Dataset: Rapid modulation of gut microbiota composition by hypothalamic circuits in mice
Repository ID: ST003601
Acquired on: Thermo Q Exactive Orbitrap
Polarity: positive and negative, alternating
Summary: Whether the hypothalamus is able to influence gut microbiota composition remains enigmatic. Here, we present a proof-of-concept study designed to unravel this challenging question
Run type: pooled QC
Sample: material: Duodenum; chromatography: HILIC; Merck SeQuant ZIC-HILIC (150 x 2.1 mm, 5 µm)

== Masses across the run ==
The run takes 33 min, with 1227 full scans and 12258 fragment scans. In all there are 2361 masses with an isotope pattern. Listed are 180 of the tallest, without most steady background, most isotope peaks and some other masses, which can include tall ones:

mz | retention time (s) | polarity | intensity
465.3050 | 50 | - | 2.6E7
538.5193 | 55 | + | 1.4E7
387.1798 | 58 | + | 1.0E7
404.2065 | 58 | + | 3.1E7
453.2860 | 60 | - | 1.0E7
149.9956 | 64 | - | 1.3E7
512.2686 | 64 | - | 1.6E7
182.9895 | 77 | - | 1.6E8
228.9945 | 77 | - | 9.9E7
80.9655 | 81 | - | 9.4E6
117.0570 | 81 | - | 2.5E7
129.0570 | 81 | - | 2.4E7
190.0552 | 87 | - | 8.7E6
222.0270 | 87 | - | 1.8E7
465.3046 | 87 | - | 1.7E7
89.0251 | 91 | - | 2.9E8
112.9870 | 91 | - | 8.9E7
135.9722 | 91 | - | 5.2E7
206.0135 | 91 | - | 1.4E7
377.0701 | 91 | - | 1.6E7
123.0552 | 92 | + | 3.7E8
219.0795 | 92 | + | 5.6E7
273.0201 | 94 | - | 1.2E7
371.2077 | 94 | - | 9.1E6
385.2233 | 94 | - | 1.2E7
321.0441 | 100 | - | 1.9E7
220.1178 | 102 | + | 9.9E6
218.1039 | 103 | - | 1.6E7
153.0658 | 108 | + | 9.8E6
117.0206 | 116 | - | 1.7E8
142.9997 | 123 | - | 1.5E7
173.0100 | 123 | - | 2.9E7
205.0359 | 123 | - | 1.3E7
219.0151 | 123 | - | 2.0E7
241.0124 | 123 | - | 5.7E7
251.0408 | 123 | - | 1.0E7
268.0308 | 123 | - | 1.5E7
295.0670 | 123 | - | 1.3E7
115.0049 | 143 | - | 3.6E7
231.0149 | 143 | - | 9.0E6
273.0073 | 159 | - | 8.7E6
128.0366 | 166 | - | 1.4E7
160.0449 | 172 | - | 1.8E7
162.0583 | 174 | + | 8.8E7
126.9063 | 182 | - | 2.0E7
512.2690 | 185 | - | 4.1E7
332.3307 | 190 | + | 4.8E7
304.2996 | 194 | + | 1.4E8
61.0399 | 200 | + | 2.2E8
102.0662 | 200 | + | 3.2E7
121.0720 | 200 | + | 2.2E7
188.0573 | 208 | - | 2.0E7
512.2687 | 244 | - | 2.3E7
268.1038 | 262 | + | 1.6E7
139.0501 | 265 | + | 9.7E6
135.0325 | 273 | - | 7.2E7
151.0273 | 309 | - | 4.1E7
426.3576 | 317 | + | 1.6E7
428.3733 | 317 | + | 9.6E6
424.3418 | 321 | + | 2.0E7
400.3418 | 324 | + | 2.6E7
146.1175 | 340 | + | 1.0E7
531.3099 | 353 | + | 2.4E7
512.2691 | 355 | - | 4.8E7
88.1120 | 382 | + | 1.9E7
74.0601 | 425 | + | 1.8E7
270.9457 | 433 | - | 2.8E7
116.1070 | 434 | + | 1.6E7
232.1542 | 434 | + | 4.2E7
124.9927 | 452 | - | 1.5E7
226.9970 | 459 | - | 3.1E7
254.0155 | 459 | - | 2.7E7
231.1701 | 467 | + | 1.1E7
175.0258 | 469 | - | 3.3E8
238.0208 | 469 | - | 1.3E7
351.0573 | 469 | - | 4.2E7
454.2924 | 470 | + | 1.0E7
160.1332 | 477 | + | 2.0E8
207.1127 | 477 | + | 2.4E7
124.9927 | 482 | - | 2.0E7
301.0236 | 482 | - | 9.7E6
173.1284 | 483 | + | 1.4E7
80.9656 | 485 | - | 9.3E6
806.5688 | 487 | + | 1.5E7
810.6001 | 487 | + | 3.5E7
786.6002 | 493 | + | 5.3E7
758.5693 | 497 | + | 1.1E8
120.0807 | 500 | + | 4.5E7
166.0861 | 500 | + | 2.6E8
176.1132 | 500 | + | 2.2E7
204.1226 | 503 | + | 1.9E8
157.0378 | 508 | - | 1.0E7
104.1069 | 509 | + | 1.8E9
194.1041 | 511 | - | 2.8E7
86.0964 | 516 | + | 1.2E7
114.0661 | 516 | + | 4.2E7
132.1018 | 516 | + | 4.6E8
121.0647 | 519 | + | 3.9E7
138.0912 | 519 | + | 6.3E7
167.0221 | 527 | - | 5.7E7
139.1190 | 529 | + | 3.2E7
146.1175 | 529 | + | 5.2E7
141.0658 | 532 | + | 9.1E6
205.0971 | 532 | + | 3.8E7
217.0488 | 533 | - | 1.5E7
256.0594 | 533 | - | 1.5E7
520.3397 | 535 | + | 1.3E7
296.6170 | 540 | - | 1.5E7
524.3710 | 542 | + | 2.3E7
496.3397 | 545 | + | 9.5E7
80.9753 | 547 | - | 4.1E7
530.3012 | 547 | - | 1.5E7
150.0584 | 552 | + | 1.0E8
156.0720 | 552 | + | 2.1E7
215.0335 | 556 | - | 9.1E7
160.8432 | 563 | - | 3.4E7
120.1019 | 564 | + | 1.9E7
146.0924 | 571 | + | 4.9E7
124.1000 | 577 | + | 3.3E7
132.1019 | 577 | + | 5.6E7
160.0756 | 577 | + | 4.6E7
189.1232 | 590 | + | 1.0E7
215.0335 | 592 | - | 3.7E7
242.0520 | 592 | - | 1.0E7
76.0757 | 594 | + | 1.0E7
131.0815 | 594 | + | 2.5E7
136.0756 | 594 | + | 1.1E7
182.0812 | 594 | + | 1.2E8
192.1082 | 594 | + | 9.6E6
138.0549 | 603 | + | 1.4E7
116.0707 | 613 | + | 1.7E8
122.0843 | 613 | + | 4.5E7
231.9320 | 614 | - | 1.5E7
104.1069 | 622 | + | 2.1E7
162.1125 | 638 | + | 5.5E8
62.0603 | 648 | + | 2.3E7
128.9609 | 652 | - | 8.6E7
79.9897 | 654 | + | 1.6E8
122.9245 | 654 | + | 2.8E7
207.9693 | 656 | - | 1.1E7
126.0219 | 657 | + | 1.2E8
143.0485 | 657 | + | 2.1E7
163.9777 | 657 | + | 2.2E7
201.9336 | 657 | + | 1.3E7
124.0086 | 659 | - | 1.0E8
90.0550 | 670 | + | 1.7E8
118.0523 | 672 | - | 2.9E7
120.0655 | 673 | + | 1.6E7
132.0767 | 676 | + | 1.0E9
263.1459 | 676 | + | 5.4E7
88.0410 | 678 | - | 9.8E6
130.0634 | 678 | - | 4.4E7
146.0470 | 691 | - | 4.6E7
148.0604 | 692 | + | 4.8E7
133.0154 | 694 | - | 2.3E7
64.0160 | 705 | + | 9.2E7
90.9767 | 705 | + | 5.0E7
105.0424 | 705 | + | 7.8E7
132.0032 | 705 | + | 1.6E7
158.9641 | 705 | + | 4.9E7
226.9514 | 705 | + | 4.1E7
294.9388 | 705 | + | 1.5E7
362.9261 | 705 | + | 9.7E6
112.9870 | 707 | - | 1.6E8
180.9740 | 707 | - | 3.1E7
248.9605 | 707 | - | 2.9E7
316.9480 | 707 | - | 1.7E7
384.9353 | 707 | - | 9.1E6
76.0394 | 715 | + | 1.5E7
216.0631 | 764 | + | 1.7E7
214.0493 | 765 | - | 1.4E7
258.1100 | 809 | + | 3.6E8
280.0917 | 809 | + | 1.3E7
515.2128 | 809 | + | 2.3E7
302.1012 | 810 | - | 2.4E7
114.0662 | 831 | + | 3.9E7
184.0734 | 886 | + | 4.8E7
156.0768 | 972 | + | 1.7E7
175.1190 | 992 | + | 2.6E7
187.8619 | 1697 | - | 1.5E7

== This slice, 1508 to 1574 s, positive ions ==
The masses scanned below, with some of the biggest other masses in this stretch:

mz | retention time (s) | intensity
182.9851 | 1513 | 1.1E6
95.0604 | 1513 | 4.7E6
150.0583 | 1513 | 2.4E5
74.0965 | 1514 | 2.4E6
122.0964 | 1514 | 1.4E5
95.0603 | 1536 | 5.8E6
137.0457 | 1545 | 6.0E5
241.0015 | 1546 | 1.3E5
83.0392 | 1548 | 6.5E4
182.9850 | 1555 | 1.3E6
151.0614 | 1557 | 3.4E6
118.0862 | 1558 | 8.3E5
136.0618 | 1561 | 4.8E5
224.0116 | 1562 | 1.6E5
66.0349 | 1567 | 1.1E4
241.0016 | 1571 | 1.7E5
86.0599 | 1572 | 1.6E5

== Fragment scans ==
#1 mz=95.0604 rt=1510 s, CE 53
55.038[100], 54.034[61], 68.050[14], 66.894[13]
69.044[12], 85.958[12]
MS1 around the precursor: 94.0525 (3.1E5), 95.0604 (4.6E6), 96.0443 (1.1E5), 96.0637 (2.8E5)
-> Ion formula C5H7N2+; adduct and structure open. Some main peaks are unassigned, so the spectrum may be mixed.

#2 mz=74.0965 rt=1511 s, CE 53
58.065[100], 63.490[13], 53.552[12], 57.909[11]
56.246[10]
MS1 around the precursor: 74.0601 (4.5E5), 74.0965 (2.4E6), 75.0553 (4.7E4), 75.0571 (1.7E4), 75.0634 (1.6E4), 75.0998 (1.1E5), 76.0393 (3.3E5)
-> Ion formula C4H12N+; adduct and structure open. Class: Organonitrogen compounds.
Peaks:
- 58.065: C3H8N+ (CH4 lost)
Chance of each structure for C4H11N [M+H]+:
- Sec-Butylamine, CCC(C)N (14%)
- Diethylamine, CCNCC (10%)
- N-Isopropylmethylamine, CNC(C)C (8%)
- N-Butylamine, CCCCN (8%)
- N-methylpropylamine, CCCNC (7%)
- other (53%)

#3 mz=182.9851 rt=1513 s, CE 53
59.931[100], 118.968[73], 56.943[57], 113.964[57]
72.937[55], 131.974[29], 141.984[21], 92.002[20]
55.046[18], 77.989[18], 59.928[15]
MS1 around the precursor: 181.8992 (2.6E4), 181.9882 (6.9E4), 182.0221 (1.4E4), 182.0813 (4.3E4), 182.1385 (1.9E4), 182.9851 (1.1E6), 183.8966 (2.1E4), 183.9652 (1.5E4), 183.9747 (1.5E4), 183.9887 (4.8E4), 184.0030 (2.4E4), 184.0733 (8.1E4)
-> Likely inorganic or metal-containing ion.

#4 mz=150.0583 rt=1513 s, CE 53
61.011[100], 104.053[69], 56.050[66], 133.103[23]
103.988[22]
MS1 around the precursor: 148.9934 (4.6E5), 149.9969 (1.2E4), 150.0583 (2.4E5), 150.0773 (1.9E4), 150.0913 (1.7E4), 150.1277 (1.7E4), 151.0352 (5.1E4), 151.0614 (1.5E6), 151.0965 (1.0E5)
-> Losses from the precursor: CH2O2 to 104.053. Fragments with one fitting formula: 56.050 C3H6N+.

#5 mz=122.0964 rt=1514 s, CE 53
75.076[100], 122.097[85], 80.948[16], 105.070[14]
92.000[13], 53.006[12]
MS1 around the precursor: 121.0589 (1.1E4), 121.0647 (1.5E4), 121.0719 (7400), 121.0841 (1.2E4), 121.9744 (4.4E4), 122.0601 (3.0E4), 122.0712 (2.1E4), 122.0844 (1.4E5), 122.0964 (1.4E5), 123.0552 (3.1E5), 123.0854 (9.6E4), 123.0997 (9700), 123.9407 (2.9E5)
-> Ion formula C8H12N+; adduct and structure open. Some main peaks are unassigned, so the spectrum may be mixed. The spectrum may be mixed.

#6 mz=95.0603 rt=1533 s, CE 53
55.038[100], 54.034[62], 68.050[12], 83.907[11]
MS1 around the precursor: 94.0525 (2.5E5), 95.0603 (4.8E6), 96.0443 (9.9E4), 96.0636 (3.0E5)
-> Ion formula C5H7N2+; adduct and structure open. Some main peaks are unassigned, so the spectrum may be mixed.

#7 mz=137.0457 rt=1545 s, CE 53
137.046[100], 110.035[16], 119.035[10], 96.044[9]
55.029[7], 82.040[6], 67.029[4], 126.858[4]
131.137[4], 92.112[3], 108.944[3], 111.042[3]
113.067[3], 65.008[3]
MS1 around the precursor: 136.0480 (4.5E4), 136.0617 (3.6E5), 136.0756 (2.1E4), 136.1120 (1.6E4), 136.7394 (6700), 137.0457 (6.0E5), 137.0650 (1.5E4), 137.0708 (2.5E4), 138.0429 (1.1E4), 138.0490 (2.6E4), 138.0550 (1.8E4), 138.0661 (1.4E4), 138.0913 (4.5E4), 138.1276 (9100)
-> [M+H]+ of C5H4N4O, probably Hypoxanthine, Oc1ncnc2nc[nH]c12. Class: Imidazopyrimidines.
Peaks:
- 55.029: C2H3N2+ (C3H2N2O lost)
- 67.029: C3H3N2+ (C2H2N2O lost)
- 82.040: C3H4N3+ (C2HNO lost)
- 110.035: C4H4N3O+ (HCN lost)
- 111.042: C4H5N3O+•
- 119.035: C5H3N4+ (H2O lost)
- 137.046: C5H5N4O+ (precursor)
Chance of each structure for C5H4N4O [M+H]+:
- Hypoxanthine, Oc1ncnc2nc[nH]c12 (72%)
- Allopurinol, Oc1ncnc2n[nH]cc12 (5%)
- other (23%)

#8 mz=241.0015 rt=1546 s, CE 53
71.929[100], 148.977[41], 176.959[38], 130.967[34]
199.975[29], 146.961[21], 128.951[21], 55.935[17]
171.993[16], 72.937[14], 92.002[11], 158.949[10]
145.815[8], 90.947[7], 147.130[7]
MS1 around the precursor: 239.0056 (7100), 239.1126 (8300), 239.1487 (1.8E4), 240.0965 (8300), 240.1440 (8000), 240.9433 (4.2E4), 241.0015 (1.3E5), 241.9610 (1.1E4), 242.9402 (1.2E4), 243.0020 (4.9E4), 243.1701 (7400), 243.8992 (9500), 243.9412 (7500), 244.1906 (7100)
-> Likely inorganic or metal-containing ion.

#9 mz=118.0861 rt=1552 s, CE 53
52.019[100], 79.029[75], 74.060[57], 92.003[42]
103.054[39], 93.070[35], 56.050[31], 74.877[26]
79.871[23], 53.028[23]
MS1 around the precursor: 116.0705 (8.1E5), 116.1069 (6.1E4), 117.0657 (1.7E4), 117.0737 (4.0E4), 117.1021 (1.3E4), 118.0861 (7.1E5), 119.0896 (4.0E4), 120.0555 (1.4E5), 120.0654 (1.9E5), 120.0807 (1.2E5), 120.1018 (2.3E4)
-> Ion formula C5H12NO2+; adduct and structure open. This scan alone may not settle the call. Some main peaks are unassigned, so the spectrum may be mixed.

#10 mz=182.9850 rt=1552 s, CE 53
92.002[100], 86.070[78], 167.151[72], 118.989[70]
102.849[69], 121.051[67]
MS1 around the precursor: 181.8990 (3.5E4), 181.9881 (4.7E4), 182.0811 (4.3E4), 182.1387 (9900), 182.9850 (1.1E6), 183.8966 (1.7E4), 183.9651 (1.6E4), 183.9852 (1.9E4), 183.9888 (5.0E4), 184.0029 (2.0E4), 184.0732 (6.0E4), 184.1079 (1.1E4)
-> Likely inorganic or metal-containing ion. This scan alone may not settle the call.

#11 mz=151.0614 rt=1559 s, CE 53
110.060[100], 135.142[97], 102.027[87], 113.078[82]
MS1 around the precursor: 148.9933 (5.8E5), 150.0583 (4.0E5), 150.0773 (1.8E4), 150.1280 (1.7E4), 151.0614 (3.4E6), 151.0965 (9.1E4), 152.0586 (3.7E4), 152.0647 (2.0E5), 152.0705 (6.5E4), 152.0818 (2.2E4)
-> Ion formula C6H7N4O+; adduct and structure open. This scan alone may not settle the call. Some main peaks are unassigned, so the spectrum may be mixed.

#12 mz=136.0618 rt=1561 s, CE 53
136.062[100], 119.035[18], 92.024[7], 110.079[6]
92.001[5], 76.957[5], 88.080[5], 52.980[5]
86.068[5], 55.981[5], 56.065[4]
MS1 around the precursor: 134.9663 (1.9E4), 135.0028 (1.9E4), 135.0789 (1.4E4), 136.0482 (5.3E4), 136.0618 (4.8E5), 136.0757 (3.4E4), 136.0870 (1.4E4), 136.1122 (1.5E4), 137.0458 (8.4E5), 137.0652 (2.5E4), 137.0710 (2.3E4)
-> Ion formula C5H6N5+; adduct and structure open.

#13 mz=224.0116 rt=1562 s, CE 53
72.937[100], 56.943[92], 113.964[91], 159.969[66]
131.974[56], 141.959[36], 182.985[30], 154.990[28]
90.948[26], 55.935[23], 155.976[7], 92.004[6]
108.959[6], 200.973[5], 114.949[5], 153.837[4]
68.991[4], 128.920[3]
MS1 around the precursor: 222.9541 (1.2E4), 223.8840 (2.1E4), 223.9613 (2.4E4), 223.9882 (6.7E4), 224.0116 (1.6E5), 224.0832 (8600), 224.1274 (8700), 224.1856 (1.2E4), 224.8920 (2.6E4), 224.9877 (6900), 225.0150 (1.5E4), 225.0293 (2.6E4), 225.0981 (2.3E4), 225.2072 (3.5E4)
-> Likely inorganic or metal-containing ion.

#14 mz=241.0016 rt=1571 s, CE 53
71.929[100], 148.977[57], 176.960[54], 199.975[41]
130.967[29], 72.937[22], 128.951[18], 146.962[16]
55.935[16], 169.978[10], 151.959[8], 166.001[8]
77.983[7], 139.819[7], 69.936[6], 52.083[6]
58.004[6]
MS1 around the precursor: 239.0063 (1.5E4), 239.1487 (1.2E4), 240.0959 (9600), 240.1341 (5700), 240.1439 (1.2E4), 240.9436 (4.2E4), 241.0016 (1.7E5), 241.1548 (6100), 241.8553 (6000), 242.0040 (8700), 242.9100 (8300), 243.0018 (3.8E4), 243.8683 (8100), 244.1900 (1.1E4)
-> Likely inorganic or metal-containing ion.

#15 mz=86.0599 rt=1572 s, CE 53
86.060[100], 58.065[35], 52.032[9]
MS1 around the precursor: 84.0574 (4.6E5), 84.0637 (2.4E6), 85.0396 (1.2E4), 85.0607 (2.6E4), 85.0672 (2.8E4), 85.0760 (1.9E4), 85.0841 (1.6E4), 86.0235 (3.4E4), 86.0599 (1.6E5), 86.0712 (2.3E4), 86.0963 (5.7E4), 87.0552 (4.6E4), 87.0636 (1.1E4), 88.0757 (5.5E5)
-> Ion formula C4H8NO+; adduct and structure open. This scan alone may not settle the call.
Peaks:
- 58.065: C3H8N+ (CO lost)
- 86.060: C4H8NO+ (precursor)

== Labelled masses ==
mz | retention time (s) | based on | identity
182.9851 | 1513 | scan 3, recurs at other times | probably an inorganic or metal-containing ion (perhaps background, or a peak's tail)
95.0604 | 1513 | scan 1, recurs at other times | probably C5H7N2+ (the spectrum may be mixed) (perhaps background, or a peak's tail)
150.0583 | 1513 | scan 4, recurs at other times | unassigned (perhaps background, or a peak's tail)
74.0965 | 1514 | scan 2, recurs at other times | C4H12N+ (perhaps background, or a peak's tail)
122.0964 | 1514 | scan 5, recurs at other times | probably C8H12N+ (the spectrum may be mixed) (perhaps background, or a peak's tail)
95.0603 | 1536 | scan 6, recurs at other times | probably C5H7N2+ (the spectrum may be mixed) (perhaps background, or a peak's tail)
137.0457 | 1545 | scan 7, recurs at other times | likely Hypoxanthine, C5H4N4O [M+H]+ (perhaps background, or a peak's tail)
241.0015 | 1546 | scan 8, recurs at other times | probably an inorganic or metal-containing ion (perhaps background, or a peak's tail)
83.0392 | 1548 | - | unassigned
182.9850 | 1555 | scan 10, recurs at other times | probably an inorganic or metal-containing ion (perhaps background, or a peak's tail)
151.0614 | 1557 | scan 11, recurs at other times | probably C6H7N4O+ (the spectrum may be mixed) (perhaps background, or a peak's tail)
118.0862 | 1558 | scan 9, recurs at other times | probably C5H12NO2+ (the spectrum may be mixed) (perhaps background, or a peak's tail)
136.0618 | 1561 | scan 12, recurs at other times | probably C5H6N5+ (perhaps background, or a peak's tail)
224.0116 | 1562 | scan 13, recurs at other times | probably an inorganic or metal-containing ion (perhaps background, or a peak's tail)
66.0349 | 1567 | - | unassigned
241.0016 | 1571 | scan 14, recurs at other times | probably an inorganic or metal-containing ion (perhaps background, or a peak's tail)
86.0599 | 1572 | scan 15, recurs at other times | probably C4H8NO+ (perhaps background, or a peak's tail)